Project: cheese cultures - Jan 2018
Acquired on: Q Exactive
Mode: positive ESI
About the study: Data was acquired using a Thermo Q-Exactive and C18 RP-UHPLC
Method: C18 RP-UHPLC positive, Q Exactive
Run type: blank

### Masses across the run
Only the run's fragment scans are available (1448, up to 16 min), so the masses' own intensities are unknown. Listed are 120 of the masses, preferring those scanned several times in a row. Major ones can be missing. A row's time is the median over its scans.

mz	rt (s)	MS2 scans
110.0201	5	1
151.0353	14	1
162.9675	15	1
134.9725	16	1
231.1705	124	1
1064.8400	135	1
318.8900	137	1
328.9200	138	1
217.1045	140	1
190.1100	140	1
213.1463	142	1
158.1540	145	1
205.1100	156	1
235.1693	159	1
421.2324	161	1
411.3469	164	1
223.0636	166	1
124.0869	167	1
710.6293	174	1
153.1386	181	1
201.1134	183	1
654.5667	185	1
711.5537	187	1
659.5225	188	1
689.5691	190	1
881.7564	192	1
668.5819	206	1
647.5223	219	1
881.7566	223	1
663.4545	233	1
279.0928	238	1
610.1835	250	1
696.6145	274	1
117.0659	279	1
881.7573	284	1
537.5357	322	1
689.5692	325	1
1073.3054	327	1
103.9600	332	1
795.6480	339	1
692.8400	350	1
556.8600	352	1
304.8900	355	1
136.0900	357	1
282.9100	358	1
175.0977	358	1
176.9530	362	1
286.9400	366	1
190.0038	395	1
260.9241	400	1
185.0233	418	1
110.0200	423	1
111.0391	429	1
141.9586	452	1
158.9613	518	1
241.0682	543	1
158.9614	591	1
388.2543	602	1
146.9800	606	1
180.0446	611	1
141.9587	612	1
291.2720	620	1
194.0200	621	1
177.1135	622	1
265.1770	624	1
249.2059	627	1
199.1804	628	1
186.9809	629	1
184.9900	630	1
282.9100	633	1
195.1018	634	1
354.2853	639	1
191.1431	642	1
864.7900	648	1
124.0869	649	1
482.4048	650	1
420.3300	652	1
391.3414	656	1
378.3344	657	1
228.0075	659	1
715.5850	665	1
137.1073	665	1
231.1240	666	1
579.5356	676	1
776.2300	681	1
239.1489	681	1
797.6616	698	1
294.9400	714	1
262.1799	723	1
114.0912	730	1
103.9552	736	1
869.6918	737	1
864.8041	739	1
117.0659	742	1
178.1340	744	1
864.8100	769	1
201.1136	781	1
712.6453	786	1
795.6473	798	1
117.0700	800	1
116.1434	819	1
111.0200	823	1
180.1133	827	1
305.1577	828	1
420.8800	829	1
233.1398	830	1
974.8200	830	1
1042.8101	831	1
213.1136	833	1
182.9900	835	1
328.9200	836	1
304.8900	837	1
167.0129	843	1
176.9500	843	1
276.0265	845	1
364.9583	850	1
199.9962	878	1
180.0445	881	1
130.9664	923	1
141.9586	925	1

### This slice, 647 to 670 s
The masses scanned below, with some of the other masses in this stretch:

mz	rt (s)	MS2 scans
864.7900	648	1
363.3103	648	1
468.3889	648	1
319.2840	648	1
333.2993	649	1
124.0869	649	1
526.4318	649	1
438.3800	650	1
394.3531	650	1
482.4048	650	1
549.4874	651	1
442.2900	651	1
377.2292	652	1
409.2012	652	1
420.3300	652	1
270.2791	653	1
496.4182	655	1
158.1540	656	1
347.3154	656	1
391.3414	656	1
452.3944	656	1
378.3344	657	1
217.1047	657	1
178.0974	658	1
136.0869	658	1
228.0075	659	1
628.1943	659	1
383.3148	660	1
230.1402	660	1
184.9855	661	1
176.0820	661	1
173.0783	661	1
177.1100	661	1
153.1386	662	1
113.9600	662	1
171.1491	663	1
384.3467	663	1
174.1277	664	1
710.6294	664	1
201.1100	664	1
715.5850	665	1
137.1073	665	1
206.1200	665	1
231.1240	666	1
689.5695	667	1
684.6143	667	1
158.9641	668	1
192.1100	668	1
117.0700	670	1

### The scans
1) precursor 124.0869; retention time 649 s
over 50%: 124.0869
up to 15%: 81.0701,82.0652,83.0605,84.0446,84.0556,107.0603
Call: Ion formula C6H10N3+; adduct and structure open. Class: Diazines.
Peaks: m/z 124.0869 C6H10N3+ (precursor); m/z 107.0603 C6H7N2+; m/z 84.0556 C3H6N3+; m/z 83.0605 C4H7N2+; m/z 82.0652 C5H8N+

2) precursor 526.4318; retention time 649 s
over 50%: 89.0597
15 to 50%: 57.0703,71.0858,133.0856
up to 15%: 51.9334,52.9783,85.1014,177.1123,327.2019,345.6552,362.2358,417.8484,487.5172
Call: Ion C27H60NO8+, likely [M+NH4]+ of C27H56O8; structure open. Class: Organooxygen compounds.
Peaks: m/z 327.2019 C14H31O8+; m/z 85.1014 C6H13+; m/z 71.0858 C5H11+; m/z 57.0703 C4H9+
Possible structures for C27H56O8 [M+NH4]+ (probability): CCCCCCCCCCCCCOCCOCCOCCOCCOCCOCCOCCO 50%; CC(C)CCCCCCCCCCOCCOCCOCCOCCOCCOCCOCCO 4%; other 46%

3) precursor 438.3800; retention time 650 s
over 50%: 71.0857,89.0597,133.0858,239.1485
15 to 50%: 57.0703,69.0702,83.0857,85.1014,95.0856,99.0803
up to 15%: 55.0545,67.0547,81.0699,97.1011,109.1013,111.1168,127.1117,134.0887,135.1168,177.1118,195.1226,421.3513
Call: Ion C23H52NO6+, likely [M+NH4]+ of C23H48O6; structure open. Class: Organooxygen compounds.
Peaks: m/z 421.3513 C23H49O6+; m/z 239.1485 C10H23O6+; m/z 195.1226 C8H19O5+; m/z 135.1168 C10H15+; m/z 127.1117 C8H15O+; m/z 111.1168 C8H15+; m/z 109.1013 C8H13+; m/z 99.0803 C6H11O+; m/z 97.1011 C7H13+; m/z 95.0856 C7H11+; m/z 85.1014 C6H13+; m/z 83.0857 C6H11+; m/z 81.0699 C6H9+; m/z 71.0857 C5H11+; m/z 69.0702 C5H9+; m/z 67.0547 C5H7+; m/z 57.0703 C4H9+; m/z 55.0545 C4H7+

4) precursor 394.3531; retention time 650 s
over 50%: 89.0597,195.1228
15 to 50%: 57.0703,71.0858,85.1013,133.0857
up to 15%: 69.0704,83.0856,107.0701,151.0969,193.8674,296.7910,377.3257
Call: Ion C21H48NO5+, likely [M+NH4]+ of C21H44O5; structure open. Class: Organooxygen compounds.
Peaks: m/z 377.3257 C21H45O5+; m/z 195.1228 C8H19O5+; m/z 151.0969 C6H15O4+; m/z 107.0701 C4H11O3+; m/z 85.1013 C6H13+; m/z 83.0856 C6H11+; m/z 71.0858 C5H11+; m/z 69.0704 C5H9+; m/z 57.0703 C4H9+

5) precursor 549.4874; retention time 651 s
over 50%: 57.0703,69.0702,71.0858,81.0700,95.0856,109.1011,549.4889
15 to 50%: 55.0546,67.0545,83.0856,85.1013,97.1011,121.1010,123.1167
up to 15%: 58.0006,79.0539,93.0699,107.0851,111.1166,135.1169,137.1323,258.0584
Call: Ion formula C35H65O4+; adduct and structure open. Class: Glycerolipids.
Peaks: m/z 549.4889 C35H65O4+ (precursor); m/z 137.1323 C10H17+; m/z 135.1169 C10H15+; m/z 123.1167 C9H15+; m/z 121.1010 C9H13+; m/z 111.1166 C8H15+; m/z 109.1011 C8H13+; m/z 107.0851 C8H11+; m/z 97.1011 C7H13+; m/z 95.0856 C7H11+; m/z 93.0699 C7H9+; m/z 85.1013 C6H13+; m/z 83.0856 C6H11+; m/z 81.0700 C6H9+; m/z 79.0539 C6H7+; m/z 71.0858 C5H11+; m/z 69.0702 C5H9+; m/z 67.0545 C5H7+; m/z 57.0703 C4H9+; m/z 55.0546 C4H7+

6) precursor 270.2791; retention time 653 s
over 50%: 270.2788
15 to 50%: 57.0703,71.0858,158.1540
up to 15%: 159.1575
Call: Ion C17H36NO+, likely [M+H]+ of C17H35NO; structure open.
Peaks: m/z 270.2788 C17H36NO+ (precursor); m/z 158.1540 C9H20NO+; m/z 71.0858 C5H11+; m/z 57.0703 C4H9+
Possible structures for C17H35NO [M+H]+ (probability): N,N-bis(2-ethylhexyl)formamide, CCCCC(CC)CN(C=O)CC(CC)CCCC 16%; N,N-dioctylformamide, CCCCCCCCN(C=O)CCCCCCCC 6%; N-octylnonanamide, CCCCCCCCNC(=O)CCCCCCCC 4%; other 74%

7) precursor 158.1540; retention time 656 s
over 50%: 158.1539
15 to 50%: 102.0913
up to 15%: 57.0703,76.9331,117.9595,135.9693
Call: Ion C9H20NO+, likely [M+H]+ of C9H19NO; structure open.
Peaks: m/z 158.1539 C9H20NO+ (precursor); m/z 102.0913 C5H12NO+; m/z 57.0703 C4H9+

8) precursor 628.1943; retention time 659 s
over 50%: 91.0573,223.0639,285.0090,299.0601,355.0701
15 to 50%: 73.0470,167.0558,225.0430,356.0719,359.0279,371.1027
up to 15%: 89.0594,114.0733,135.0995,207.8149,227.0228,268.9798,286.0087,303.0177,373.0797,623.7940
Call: Reads as siloxane background ion.

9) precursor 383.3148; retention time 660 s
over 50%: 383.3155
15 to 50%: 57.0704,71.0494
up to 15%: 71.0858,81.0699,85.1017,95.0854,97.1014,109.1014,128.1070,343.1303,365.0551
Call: Ion C23H43O4+, likely [M+H-H2O]+ of C23H44O5; structure open. Class: Glycerolipids.
Peaks: m/z 383.3155 C23H43O4+ (precursor); m/z 109.1014 C8H13+; m/z 97.1014 C7H13+; m/z 95.0854 C7H11+; m/z 85.1017 C6H13+; m/z 81.0699 C6H9+; m/z 71.0858 C5H11+; m/z 71.0494 C4H7O+; m/z 57.0704 C4H9+

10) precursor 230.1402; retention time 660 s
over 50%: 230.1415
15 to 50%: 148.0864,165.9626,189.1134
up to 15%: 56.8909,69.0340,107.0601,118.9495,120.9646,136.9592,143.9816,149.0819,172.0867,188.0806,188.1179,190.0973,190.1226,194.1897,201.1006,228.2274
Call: Ion formula probably C12H16N5+. This scan alone may not settle the call.
Peaks: m/z 230.1415 C12H16N5+ (precursor); m/z 201.1006 C10H11N5+•; m/z 189.1134 C10H13N4+; m/z 188.1179 C11H14N3+; m/z 172.0867 C10H10N3+; m/z 149.0819 C7H9N4+; m/z 148.0864 C8H10N3+; m/z 107.0601 C6H7N2+

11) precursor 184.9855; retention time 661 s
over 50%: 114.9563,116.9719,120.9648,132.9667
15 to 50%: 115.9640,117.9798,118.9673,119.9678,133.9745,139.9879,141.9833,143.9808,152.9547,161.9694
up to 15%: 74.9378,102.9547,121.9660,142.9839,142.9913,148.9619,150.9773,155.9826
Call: Reads as inorganic or metal-containing ion.

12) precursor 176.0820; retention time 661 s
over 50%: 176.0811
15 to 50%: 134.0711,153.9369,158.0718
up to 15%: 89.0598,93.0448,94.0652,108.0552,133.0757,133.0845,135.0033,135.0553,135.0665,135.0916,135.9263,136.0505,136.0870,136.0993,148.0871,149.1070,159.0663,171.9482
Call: Ion formula C9H10N3O+; adduct and structure open.

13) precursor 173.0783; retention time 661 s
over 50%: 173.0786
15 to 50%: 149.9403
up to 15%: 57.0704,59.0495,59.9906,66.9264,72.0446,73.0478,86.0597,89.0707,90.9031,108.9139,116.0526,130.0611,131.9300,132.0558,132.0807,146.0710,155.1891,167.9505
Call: Reads as inorganic or metal-containing ion. This scan alone may not settle the call.

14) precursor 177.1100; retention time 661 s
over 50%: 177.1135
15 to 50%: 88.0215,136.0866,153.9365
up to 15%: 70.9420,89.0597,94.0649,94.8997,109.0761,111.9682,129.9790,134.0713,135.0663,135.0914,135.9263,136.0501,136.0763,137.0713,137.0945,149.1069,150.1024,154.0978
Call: Low-mass fragments fit 109.0761 C6H9N2+, 94.0649 C6H8N+.

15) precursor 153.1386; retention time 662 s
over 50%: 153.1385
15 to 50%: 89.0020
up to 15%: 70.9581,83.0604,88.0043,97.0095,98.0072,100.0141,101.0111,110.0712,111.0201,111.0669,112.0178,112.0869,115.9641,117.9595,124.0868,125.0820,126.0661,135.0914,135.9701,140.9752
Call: Ion formula C9H17N2+; adduct and structure open. This ion alone may not settle the call.

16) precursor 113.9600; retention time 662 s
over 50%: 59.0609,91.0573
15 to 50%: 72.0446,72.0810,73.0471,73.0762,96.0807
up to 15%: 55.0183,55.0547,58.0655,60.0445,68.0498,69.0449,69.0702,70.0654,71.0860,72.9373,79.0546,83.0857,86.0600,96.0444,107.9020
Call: No annotation.

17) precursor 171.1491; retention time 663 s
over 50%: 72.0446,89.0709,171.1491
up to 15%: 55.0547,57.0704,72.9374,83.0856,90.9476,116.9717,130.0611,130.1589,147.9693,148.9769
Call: Ion C9H19N2O+, likely [M+H]+ of C9H18N2O; structure open.
Peaks: m/z 171.1491 C9H19N2O+ (precursor); m/z 89.0709 C3H9N2O+; m/z 83.0856 C6H11+; m/z 72.0446 C3H6NO+; m/z 57.0704 C4H9+; m/z 55.0547 C4H7+
Possible structures for C9H18N2O [M+H]+ (probability): 3-Cyclohexyl-1,1-dimethylurea, CN(C)C(=O)NC1CCCCC1 29%; other 71%

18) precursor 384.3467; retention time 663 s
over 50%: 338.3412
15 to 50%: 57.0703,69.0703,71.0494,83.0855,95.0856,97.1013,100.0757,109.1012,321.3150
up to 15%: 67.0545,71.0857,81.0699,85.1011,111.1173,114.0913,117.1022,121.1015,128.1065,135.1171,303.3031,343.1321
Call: Ion C23H46NO3+, likely [M+H]+ of C23H45NO3; structure open.
Peaks: m/z 338.3412 C22H44NO+; m/z 321.3150 C22H41O+; m/z 135.1171 C10H15+; m/z 128.1065 C7H14NO+; m/z 121.1015 C9H13+; m/z 114.0913 C6H12NO+; m/z 111.1173 C8H15+; m/z 109.1012 C8H13+; m/z 100.0757 C5H10NO+; m/z 97.1013 C7H13+; m/z 95.0856 C7H11+; m/z 85.1011 C6H13+; m/z 83.0855 C6H11+; m/z 81.0699 C6H9+; m/z 71.0857 C5H11+; m/z 71.0494 C4H7O+; m/z 69.0703 C5H9+; m/z 67.0545 C5H7+; m/z 57.0703 C4H9+
Possible structures for C23H45NO3 [M+H]+ (probability): N-Stearoyl valine, CCCCCCCCCCCCCCCCCC(=O)NC(C(=O)O)C(C)C 7%; 23-amino-23-oxotricosanoic acid, NC(=O)CCCCCCCCCCCCCCCCCCCCCC(=O)O 3%; other 90%

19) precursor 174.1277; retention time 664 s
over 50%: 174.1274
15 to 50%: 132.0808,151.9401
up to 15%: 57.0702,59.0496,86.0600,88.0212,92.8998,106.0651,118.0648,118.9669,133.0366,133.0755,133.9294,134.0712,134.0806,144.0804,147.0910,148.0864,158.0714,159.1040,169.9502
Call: Ion formula C12H16N+; adduct and structure open.

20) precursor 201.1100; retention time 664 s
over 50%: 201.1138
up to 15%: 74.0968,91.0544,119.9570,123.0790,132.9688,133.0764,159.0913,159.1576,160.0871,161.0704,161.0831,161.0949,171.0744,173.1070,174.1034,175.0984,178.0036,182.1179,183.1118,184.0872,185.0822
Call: Low-mass fragments fit 133.0764 C8H9N2+.

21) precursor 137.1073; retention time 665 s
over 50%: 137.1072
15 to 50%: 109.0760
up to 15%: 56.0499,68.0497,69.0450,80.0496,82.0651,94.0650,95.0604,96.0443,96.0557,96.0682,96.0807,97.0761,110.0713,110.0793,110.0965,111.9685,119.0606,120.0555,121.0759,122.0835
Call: Ion formula probably C8H13N2+.
Peaks: m/z 137.1072 C8H13N2+ (precursor); m/z 121.0759 C7H9N2+; m/z 110.0965 C7H12N+; m/z 109.0760 C6H9N2+; m/z 97.0761 C5H9N2+; m/z 96.0807 C6H10N+; m/z 95.0604 C5H7N2+; m/z 94.0650 C6H8N+; m/z 82.0651 C5H8N+; m/z 80.0496 C5H6N+; m/z 69.0450 C3H5N2+; m/z 68.0497 C4H6N+; m/z 56.0499 C3H6N+
Possible structures for C8H12N2 [M+H]+ (probability): 2,3,5,6-Tetramethylpyrazine, Cc1nc(C)c(C)nc1C 12%; other 88%

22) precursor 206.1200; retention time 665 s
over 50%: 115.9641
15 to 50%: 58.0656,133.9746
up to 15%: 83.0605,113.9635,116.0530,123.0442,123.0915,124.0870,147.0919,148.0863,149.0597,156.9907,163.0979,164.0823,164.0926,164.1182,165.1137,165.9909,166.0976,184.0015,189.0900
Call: Low-mass fragments fit 58.0656 C3H8N+.

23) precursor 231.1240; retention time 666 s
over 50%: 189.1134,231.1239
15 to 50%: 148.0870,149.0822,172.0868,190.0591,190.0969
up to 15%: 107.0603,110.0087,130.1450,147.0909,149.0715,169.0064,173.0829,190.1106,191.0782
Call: Ion formula C12H15N4O+; adduct and structure open.
Peaks: m/z 231.1239 C12H15N4O+ (precursor); m/z 190.1106 C11H14N2O+•; m/z 190.0969 C10H12N3O+; m/z 189.1134 C10H13N4+; m/z 173.0829 C9H9N4+; m/z 172.0868 C10H10N3+; m/z 149.0822 C7H9N4+; m/z 149.0715 C8H9N2O+; m/z 148.0870 C8H10N3+; m/z 147.0909 C9H11N2+; m/z 107.0603 C6H7N2+

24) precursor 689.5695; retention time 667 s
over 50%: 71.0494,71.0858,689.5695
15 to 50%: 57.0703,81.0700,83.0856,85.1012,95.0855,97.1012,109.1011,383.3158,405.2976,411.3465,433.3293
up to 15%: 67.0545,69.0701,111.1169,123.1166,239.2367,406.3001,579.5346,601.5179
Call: Ion formula probably C41H78NaO6+.
Peaks: m/z 689.5695 C41H78NaO6+ (precursor); m/z 433.3293 C25H46NaO4+; m/z 405.2976 C23H42NaO4+; m/z 383.3158 C23H43O4+; m/z 239.2367 C16H31O+; m/z 123.1166 C9H15+; m/z 111.1169 C8H15+; m/z 109.1011 C8H13+; m/z 97.1012 C7H13+; m/z 95.0855 C7H11+; m/z 85.1012 C6H13+; m/z 83.0856 C6H11+; m/z 81.0700 C6H9+; m/z 71.0858 C5H11+; m/z 71.0494 C4H7O+; m/z 69.0701 C5H9+; m/z 67.0545 C5H7+; m/z 57.0703 C4H9+

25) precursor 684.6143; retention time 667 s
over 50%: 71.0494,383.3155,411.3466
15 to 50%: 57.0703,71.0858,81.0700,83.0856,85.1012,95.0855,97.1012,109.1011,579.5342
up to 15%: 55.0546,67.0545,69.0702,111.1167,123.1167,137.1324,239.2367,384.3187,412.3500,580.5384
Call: Ion C41H82NO6+, likely [M+NH4]+ of C41H78O6; structure open. Class: Glycerolipids.
Peaks: m/z 579.5342 C37H71O4+; m/z 411.3466 C25H47O4+; m/z 383.3155 C23H43O4+; m/z 239.2367 C16H31O+; m/z 137.1324 C10H17+; m/z 123.1167 C9H15+; m/z 111.1167 C8H15+; m/z 109.1011 C8H13+; m/z 97.1012 C7H13+; m/z 95.0855 C7H11+; m/z 85.1012 C6H13+; m/z 83.0856 C6H11+; m/z 81.0700 C6H9+; m/z 71.0858 C5H11+; m/z 71.0494 C4H7O+; m/z 69.0702 C5H9+; m/z 67.0545 C5H7+; m/z 57.0703 C4H9+; m/z 55.0546 C4H7+

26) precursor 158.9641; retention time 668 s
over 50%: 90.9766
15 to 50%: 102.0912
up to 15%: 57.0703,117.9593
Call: Reads as salt cluster ion.

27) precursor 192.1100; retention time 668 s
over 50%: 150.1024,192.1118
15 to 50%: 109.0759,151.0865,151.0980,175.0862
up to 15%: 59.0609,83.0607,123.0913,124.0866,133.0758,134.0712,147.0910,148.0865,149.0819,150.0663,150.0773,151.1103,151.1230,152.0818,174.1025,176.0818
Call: Low-mass fragments fit 150.1024 C8H12N3+, 150.0773 C6H8N5+, 148.0865 C8H10N3+, 134.0712 C7H8N3+, 124.0866 C6H10N3+, 123.0913 C7H11N2+, 109.0759 C6H9N2+, 83.0607 C4H7N2+, 59.0609 C2H7N2+.

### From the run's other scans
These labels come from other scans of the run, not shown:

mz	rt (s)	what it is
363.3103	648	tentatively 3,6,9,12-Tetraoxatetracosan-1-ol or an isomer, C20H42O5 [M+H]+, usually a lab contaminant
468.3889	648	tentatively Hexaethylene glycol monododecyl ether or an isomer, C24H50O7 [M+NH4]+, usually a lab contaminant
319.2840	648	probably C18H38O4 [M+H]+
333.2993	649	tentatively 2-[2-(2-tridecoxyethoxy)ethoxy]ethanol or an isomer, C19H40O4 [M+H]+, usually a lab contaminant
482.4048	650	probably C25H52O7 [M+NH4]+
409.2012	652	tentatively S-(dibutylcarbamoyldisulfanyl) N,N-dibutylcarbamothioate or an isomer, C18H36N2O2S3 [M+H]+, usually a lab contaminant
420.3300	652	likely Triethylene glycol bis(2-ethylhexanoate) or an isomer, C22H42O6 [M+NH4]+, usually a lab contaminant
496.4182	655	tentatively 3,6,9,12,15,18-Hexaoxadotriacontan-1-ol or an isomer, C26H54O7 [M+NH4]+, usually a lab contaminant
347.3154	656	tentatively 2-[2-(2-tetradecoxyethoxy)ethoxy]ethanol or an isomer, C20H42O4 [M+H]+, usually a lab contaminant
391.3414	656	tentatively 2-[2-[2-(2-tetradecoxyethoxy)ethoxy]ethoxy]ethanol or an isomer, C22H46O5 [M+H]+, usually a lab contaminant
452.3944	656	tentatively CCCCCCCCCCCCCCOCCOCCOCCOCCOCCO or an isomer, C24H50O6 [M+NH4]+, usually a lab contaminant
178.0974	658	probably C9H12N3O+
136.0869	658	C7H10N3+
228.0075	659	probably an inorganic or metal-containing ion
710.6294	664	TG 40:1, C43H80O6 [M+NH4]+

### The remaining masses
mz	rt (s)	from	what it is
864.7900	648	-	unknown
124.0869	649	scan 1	C6H10N3+
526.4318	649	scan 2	probably C27H56O8 [M+NH4]+
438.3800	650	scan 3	probably C23H48O6 [M+NH4]+
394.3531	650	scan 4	probably C21H44O5 [M+NH4]+
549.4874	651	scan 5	C35H65O4+
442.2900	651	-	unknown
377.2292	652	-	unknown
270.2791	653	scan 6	probably C17H35NO [M+H]+
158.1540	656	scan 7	probably C9H19NO [M+H]+
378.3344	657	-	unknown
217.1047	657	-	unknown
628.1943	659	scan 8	probably a siloxane background ion
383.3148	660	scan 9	probably C23H44O5 [M+H-H2O]+
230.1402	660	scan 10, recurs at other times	tentatively C12H16N5+ (perhaps background, or a peak's tail)
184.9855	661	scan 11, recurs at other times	probably an inorganic or metal-containing ion (perhaps background, or a peak's tail)
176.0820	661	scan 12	probably C9H10N3O+
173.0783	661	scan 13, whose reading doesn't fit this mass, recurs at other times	unknown (perhaps background, or a peak's tail)
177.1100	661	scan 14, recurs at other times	unknown (perhaps background, or a peak's tail)
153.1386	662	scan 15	probably C9H17N2+
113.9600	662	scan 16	unknown
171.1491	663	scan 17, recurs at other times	probably C9H18N2O [M+H]+ (perhaps background, or a peak's tail)
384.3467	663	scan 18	probably C23H45NO3 [M+H]+
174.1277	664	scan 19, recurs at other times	probably C12H16N+ (perhaps background, or a peak's tail)
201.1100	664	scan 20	unknown
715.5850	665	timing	probably [M+Na]+ of the molecule that gives 710.6294 (TG 40:1)
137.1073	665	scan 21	tentatively C8H13N2+
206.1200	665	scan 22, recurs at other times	unknown (perhaps background, or a peak's tail)
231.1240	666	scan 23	C12H15N4O+
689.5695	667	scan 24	tentatively C41H78NaO6+
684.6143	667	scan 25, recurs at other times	probably C41H78O6 [M+NH4]+ (perhaps background, or a peak's tail)
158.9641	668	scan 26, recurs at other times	probably a salt cluster ion (perhaps background, or a peak's tail)
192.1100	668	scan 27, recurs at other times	unknown (perhaps background, or a peak's tail)
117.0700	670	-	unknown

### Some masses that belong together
- At 664 s, 2 masses probably come from one molecule, TG 40:1 (C43H80O6): 710.6294 [M+NH4]+ and 715.5850 [M+Na]+.